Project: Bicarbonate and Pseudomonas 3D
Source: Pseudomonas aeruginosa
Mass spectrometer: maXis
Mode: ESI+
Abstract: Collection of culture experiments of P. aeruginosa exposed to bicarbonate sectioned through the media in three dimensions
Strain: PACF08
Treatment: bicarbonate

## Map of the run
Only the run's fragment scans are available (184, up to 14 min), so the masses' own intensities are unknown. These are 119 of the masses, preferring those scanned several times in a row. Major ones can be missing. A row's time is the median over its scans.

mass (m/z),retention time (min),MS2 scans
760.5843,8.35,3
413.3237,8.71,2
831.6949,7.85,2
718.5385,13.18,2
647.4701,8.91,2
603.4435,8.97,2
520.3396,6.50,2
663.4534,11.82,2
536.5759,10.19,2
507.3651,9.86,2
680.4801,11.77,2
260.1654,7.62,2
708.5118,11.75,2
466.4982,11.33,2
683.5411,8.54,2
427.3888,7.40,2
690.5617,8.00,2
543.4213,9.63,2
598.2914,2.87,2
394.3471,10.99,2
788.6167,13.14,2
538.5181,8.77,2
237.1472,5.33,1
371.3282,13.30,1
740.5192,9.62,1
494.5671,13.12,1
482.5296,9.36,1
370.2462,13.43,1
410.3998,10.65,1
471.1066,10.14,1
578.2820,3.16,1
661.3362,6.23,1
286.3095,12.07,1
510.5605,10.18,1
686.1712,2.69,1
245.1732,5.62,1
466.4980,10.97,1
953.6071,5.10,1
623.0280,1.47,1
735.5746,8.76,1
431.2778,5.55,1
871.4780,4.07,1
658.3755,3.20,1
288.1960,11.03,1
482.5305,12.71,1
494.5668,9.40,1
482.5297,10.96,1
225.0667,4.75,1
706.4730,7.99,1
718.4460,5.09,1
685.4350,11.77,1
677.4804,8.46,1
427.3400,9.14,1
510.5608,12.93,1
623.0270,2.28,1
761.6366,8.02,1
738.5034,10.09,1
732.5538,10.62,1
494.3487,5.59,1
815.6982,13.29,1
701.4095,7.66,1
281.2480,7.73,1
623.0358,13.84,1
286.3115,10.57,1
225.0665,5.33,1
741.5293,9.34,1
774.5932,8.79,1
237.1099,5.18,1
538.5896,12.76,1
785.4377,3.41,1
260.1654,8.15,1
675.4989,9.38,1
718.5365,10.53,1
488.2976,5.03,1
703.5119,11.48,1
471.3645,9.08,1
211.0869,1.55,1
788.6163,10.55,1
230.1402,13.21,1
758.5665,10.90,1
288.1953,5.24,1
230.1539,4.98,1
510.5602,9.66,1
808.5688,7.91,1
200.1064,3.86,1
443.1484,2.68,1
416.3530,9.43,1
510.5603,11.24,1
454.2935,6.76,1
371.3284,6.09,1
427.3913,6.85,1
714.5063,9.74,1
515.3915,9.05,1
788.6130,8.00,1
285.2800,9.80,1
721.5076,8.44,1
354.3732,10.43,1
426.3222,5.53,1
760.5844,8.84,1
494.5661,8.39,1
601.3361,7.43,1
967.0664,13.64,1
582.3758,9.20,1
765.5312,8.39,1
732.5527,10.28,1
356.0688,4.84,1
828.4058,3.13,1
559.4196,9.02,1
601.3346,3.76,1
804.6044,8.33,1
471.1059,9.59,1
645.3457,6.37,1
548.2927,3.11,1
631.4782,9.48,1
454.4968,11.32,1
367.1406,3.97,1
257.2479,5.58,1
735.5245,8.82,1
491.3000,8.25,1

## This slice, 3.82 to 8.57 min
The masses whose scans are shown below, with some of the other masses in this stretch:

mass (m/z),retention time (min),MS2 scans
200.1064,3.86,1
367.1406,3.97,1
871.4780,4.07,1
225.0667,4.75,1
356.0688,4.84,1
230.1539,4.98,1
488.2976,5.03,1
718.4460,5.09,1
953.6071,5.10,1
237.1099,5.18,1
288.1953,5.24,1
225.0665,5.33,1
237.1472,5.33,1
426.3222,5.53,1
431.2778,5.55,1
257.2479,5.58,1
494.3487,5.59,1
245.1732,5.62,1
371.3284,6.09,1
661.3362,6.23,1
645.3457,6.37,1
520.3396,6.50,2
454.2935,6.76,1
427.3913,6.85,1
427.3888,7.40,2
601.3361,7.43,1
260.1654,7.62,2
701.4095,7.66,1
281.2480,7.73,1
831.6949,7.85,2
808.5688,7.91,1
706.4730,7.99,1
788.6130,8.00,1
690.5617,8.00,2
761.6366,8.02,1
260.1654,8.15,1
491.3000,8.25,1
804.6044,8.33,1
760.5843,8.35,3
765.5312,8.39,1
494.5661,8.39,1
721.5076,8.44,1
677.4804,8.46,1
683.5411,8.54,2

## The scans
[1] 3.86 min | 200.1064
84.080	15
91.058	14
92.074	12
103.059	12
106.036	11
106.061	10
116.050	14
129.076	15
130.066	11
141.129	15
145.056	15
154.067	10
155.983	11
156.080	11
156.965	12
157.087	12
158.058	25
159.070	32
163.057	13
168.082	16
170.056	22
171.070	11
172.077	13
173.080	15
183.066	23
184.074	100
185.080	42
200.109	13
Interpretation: By mass alone: 130.066 C9H8N+, 116.050 C8H6N+.

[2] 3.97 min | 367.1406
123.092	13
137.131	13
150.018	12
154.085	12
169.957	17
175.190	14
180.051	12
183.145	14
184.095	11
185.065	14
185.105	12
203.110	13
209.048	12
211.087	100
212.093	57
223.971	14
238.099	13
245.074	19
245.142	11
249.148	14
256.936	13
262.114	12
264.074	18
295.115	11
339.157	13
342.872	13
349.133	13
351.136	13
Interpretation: Losses from the precursor: C5H7NO3 to 238.099. By mass alone: 123.092 C7H11N2+.

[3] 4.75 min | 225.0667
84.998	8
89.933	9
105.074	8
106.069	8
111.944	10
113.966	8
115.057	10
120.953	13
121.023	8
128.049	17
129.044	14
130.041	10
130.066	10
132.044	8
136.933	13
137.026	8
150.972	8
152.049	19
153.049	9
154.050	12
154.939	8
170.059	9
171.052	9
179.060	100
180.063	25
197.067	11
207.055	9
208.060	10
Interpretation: [M+H]+ of C13H8N2O2; best candidate, uncertain: phenazine-1-carboxylic acid, O=C(O)c1cccc2nc3ccccc3nc12. Estimated probability 0.61. Likely class: Diazanaphthalenes.
Candidates for C13H8N2O2 [M+H]+, with the chance of each:
phenazine-1-carboxylic acid, O=C(O)c1cccc2nc3ccccc3nc12, p=0.61
none of these, p=0.39
Peaks:
m/z 128.049 C9H6N+ loss of C4H3NO2
m/z 129.044 C8H5N2+ loss of C5H4O2
m/z 130.041 C9H6O+•
m/z 132.044 C8H6NO+ loss of C5H3NO
m/z 152.049 C11H6N+ loss of C2H3NO2
m/z 170.059 C11H8NO+ loss of C2HNO
m/z 179.060 C12H7N2+ loss of CH2O2
m/z 207.055 C13H7N2O+ loss of H2O

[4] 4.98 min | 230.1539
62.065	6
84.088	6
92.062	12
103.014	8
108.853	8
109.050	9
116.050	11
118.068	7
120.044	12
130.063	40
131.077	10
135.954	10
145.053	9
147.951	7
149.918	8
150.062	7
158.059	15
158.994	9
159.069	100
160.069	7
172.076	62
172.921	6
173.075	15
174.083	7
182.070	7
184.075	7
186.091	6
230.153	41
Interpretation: Ion formula C15H20NO+; adduct and structure open. This scan alone may not settle the call.

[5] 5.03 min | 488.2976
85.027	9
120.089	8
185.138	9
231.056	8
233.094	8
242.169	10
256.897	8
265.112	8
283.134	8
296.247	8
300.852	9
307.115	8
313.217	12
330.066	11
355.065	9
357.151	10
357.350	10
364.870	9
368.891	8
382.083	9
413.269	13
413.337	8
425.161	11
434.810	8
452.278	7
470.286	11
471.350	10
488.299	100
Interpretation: Tentatively glycocholic acid, CC(CCC(=O)NCC(=O)O)C1CCC2C3C(O)CC4CC(O)CCC4(C)C3CC(O)C12C or a related isomer (C26H43NO6, [M+Na]+).

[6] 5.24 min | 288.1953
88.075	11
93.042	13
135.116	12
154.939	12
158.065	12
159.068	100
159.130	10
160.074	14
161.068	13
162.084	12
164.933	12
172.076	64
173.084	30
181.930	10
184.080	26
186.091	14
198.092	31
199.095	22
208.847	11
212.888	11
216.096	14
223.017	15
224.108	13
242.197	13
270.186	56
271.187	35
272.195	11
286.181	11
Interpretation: Ion formula C18H26NO2+; adduct and structure open. Much of the strong signal is not assigned to this ion.

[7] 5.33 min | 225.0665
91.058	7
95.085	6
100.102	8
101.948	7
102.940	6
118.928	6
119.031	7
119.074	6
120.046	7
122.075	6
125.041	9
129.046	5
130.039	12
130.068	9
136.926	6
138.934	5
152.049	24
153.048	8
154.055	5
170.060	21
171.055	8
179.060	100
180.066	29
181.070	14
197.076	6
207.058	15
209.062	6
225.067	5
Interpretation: [M+H]+ of C13H8N2O2; best candidate, uncertain: phenazine-1-carboxylic acid, O=C(O)c1cccc2nc3ccccc3nc12. Estimated probability 0.61. Likely class: Diazanaphthalenes.
Candidates for C13H8N2O2 [M+H]+, with the chance of each:
phenazine-1-carboxylic acid, O=C(O)c1cccc2nc3ccccc3nc12, p=0.61
none of these, p=0.39
Peaks:
m/z 152.049 C11H6N+ loss of C2H3NO2
m/z 170.060 C11H8NO+ loss of C2HNO
m/z 171.055 C10H7N2O+ loss of C3H2O
m/z 179.060 C12H7N2+ loss of CH2O2
m/z 225.067 C13H9N2O2+ precursor

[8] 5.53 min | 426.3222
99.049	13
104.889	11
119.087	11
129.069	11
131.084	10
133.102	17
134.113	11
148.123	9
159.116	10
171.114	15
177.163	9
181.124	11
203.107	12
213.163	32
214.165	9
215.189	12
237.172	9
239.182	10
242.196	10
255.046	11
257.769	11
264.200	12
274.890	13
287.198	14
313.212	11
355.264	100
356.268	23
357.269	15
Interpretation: Tentatively cholic acid, CC(CCC(=O)O)C1CCC2C3C(O)CC4CC(O)CCC4(C)C3CC(O)C12C or a related isomer (C24H40O5, [M+NH4]+).

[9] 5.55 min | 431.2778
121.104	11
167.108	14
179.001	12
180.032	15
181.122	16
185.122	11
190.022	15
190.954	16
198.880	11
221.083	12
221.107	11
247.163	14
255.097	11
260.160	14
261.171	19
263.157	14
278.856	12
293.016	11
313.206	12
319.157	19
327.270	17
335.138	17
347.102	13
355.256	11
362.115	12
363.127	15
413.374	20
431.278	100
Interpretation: Comes out with scan 8, and together they fit one molecule, C24H40O5, as [M+NH4]+ there and [M+Na]+ here. The ion is then C24H40NaO5+.

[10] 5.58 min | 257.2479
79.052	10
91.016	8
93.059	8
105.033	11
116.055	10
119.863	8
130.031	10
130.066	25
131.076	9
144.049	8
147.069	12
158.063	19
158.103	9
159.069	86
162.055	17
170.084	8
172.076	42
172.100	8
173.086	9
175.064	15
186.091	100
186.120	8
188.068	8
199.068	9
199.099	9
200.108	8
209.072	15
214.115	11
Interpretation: Tentative composition C16H33O2+. Much of the strong signal is not assigned to this ion.

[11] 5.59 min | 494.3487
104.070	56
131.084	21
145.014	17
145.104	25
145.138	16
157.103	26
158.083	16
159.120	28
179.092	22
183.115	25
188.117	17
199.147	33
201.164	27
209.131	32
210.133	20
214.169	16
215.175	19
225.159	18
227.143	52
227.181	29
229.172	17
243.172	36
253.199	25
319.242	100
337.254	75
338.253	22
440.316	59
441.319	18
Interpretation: C28H48NO6+; most likely C28H47NO6 as [M+H]+. No structure assigned. Much of the strong signal is not assigned to this ion.

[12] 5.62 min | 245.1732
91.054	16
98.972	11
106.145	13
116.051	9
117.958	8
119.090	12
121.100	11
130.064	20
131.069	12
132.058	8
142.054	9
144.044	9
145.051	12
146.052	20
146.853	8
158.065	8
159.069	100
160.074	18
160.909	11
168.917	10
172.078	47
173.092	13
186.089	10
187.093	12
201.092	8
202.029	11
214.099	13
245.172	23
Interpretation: Tentative composition C16H22NO+. What was isolated is the M+1 isotope of that ion.

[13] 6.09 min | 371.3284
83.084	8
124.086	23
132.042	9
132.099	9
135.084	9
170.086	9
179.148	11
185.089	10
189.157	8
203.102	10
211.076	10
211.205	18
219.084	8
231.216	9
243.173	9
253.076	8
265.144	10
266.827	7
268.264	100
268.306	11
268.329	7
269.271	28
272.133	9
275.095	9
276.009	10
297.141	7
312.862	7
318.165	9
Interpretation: Ion formula C21H43N2O3+; adduct and structure open. This scan alone may not settle the call. Estimated probability 0.97.
Peaks:
m/z 83.084 C6H11+
m/z 211.205 C14H27O+ loss of C7H16N2O2
m/z 268.264 C17H34NO+ loss of C4H9NO2

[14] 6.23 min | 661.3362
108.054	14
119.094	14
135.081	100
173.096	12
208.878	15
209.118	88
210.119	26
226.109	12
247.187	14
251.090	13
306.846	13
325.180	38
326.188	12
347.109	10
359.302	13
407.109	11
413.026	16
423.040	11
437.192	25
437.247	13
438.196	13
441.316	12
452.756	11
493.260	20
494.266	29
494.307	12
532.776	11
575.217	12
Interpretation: Tentative composition C39H49O9+. Estimated probability 0.57.
Candidates for C39H48O9 [M+H]+, with the chance of each:
CC(C)(c1ccc(OCC(O)CO)cc1)c1ccc(OCC(O)COc2ccc(C(C)(C)c3ccc(OCC(O)CO)cc3)cc2)cc1, p=0.15
COC(O)COc1ccc(C(C)(C)c2ccc(OCC(O)COc3ccc(C(C)(C)c4ccc(OCC(O)OC)cc4)cc3)cc2)cc1, p=0.10
none of these, p=0.75
Peaks:
m/z 135.081 C9H11O+
m/z 173.096 C12H13O+
m/z 209.118 C12H17O3+
m/z 251.090 C13H15O5+
m/z 325.180 C21H25O3+
m/z 326.188 C21H26O3+•
m/z 347.109 C18H19O7+
m/z 407.109 C23H19O7+
m/z 437.192 C26H29O6+
m/z 437.247 C31H33O2+
m/z 441.316 C32H41O+
m/z 493.260 C30H37O6+ loss of C9H12O3
m/z 494.266 C30H38O6+•

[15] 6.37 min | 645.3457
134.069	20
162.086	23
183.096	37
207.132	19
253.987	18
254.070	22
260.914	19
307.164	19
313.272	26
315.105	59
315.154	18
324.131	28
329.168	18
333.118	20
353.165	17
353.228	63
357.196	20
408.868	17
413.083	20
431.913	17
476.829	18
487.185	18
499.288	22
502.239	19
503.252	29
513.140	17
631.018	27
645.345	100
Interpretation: Tentative composition C30H54NaO13+. This scan alone may not settle the call.

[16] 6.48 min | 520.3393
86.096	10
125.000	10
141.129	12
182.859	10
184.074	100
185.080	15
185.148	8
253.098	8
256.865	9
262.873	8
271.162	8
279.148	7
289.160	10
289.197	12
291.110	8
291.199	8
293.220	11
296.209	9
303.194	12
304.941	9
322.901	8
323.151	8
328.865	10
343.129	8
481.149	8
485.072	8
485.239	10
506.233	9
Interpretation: C26H51NO7P+; most likely C26H50NO7P as [M+H]+. No structure assigned. Estimated probability 0.81.
Peaks:
m/z 86.096 C5H12N+
m/z 125.000 C2H6O4P+
m/z 184.074 C5H15NO4P+
m/z 185.080 C9H13O4+
m/z 253.098 C13H18O3P+

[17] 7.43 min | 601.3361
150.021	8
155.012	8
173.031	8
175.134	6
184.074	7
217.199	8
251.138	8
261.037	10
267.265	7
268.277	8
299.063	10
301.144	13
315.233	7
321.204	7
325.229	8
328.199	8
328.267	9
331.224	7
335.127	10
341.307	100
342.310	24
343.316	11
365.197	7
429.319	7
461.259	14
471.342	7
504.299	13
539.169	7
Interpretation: Probably LPI 18:0, C27H53O12P, as [M+H]+. Estimated probability 0.74.
Peaks:
m/z 301.144 C18H21O4+
m/z 315.233 C21H31O2+
m/z 321.204 C19H29O4+
m/z 341.307 C21H41O3+
m/z 429.319 C24H45O6+ loss of C3H9O6P
m/z 471.342 C23H52O7P+ loss of C4H2O5

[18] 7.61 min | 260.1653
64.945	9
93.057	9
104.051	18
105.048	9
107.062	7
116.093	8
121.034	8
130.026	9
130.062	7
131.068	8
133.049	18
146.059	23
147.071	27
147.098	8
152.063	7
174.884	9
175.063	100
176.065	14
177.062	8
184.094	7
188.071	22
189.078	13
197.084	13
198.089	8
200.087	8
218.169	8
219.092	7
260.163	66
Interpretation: [M+H]+ of C16H21NO2; probably 2-heptyl-3-hydroxy-4(1H)-Quinolone, CCCCCCCc1nc2ccccc2c(O)c1O or a near isomer. Estimated probability 0.75.
Candidates for C16H21NO2 [M+H]+, with the chance of each:
2-heptyl-3-hydroxy-4(1H)-Quinolone, CCCCCCCc1nc2ccccc2c(O)c1O, p=0.43
none of these, p=0.57
Peaks:
m/z 146.059 C9H8NO+ loss of C7H14O
m/z 175.063 C10H9NO2+•
m/z 188.071 C11H10NO2+ loss of C5H12
m/z 189.078 C11H11NO2+•
m/z 198.089 C13H12NO+
m/z 260.163 C16H22NO2+ precursor

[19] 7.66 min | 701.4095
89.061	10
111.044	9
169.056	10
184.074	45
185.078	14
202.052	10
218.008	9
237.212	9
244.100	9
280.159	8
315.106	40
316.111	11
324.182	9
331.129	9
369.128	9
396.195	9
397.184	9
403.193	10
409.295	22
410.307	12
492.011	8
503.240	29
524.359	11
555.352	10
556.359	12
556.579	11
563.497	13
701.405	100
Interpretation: Losses from the precursor: C6H10O4 to 555.352. By mass alone: 89.061 C4H9O2+.

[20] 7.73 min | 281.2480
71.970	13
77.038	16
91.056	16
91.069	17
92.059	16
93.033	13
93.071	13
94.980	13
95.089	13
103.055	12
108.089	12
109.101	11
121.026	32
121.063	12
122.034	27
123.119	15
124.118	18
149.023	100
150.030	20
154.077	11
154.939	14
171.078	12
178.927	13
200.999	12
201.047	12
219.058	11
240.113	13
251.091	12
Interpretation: Tentative composition C18H33O2+. Much of the strong signal is not assigned to this ion.

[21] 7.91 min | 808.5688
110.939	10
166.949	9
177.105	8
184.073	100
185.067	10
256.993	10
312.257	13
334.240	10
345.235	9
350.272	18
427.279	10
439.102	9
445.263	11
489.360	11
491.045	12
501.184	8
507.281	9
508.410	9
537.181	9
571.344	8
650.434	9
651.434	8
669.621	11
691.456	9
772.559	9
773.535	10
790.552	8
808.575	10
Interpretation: Tentative composition C42H83NO11P+. Estimated probability 0.64.
Candidates, with the chance of each:
CCCCCCCCCCCCCCCC(=O)OCC(COP(=O)([O-])OCC[N+](C)(C)C)OC(=O)CCCCCCCC1OOC(CCCCCCCC)O1 as [M+H]+, p=0.44
CCCCCCCCCCCCCCCC(=O)OCC(COP(=O)(O)OCC[N+](C)(C)C)OC(=O)CCCCCCCC1OOOC1CCCCCCCC as [M]+, p=0.04
none of these, p=0.52
Peaks:
m/z 184.073 C5H15NO4P+
m/z 508.410 C27H59NO5P+
m/z 650.434 C33H65NO9P+ loss of C9H18O2
m/z 691.456 C36H68O10P+ loss of C6H15NO
m/z 773.535 C42H78O10P+ loss of H2O + NH3
m/z 790.552 C42H81NO10P+ loss of H2O
m/z 808.575 C42H83NO11P+ precursor

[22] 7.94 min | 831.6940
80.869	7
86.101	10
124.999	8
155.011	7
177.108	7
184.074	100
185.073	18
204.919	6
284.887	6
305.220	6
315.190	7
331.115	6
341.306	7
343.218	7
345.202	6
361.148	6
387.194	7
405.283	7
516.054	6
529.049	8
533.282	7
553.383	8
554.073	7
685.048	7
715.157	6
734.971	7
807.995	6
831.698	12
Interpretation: C47H96N2O7P+; most likely C47H92NO7P as [M+NH4]+. No structure assigned. Estimated probability 0.75.
Peaks:
m/z 305.220 C18H29N2O2+
m/z 831.698 C47H96N2O7P+ precursor

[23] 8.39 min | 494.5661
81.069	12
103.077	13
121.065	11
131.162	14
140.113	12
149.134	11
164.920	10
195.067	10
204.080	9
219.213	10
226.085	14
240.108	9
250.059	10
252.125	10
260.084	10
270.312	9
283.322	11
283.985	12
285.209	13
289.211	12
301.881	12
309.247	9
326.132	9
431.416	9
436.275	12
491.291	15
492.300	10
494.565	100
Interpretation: Tentative composition C34H72N+. Much of the strong signal is not assigned to this ion.

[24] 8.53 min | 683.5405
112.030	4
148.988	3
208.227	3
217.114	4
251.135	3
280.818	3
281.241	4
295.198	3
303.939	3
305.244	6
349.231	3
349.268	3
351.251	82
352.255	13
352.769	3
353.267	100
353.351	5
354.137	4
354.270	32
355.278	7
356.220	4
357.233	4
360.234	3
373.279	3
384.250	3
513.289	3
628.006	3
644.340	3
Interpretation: Ion formula C38H76NaO8+; adduct and structure open. This scan alone may not settle the call. Estimated probability 0.90.
Peaks:
m/z 305.244 C18H34NaO2+

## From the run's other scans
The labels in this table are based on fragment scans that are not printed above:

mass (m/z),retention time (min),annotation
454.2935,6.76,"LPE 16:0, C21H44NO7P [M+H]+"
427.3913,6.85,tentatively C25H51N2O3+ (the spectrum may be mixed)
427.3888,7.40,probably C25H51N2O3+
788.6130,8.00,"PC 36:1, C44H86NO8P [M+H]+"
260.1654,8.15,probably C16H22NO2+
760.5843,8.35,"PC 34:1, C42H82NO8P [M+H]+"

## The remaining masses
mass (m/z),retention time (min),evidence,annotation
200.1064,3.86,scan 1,unlabelled
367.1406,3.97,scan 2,unlabelled
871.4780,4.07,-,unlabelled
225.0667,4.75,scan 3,"tentatively phenazine-1-carboxylic acid, C13H8N2O2 [M+H]+"
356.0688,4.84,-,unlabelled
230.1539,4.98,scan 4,probably C15H20NO+
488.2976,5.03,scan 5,"tentatively glycocholic acid or an isomer, C26H43NO6 [M+Na]+"
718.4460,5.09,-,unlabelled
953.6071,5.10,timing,probably [2M+Na]+ of the molecule that gives 488.2976 (tentatively glycocholic acid or an isomer)
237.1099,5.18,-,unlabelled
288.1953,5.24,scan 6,probably C18H26NO2+ (the spectrum may be mixed)
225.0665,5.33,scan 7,"tentatively phenazine-1-carboxylic acid, C13H8N2O2 [M+H]+"
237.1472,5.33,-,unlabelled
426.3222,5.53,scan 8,"tentatively cholic acid or an isomer, C24H40O5 [M+NH4]+"
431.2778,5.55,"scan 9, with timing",probably [M+Na]+ of the molecule that gives 426.3222 (tentatively cholic acid or an isomer)
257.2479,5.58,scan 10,tentatively C16H33O2+ (the spectrum may be mixed)
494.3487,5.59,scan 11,probably C28H47NO6 [M+H]+ (the spectrum may be mixed)
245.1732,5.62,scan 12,perhaps an isotope peak of C16H22NO+
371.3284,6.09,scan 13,probably C21H43N2O3+
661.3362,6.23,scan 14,tentatively C39H49O9+
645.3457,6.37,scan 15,tentatively C30H54NaO13+
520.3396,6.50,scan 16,probably C26H50NO7P [M+H]+
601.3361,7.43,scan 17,"likely LPI 18:0, C27H53O12P [M+H]+"
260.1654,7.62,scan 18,"likely 2-heptyl-3-hydroxy-4(1H)-Quinolone or an isomer, C16H21NO2 [M+H]+"
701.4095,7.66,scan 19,unlabelled
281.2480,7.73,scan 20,tentatively C18H33O2+ (the spectrum may be mixed)
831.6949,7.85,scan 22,probably C47H92NO7P [M+NH4]+
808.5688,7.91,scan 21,tentatively C42H83NO11P+
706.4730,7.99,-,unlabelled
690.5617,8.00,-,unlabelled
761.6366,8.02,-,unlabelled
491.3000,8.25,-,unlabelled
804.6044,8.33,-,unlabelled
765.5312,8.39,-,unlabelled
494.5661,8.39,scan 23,tentatively C34H72N+ (the spectrum may be mixed)
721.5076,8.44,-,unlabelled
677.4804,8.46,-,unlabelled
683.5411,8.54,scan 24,probably C38H76NaO8+

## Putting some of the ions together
- At 5.03 min, 2 masses probably come from one molecule, tentatively glycocholic acid or an isomer (C26H43NO6): 488.2976 [M+Na]+ and 953.6071 [2M+Na]+.
- At 5.53 min, 2 masses probably come from one molecule, tentatively cholic acid or an isomer (C24H40O5): 426.3222 [M+NH4]+ and 431.2778 [M+Na]+.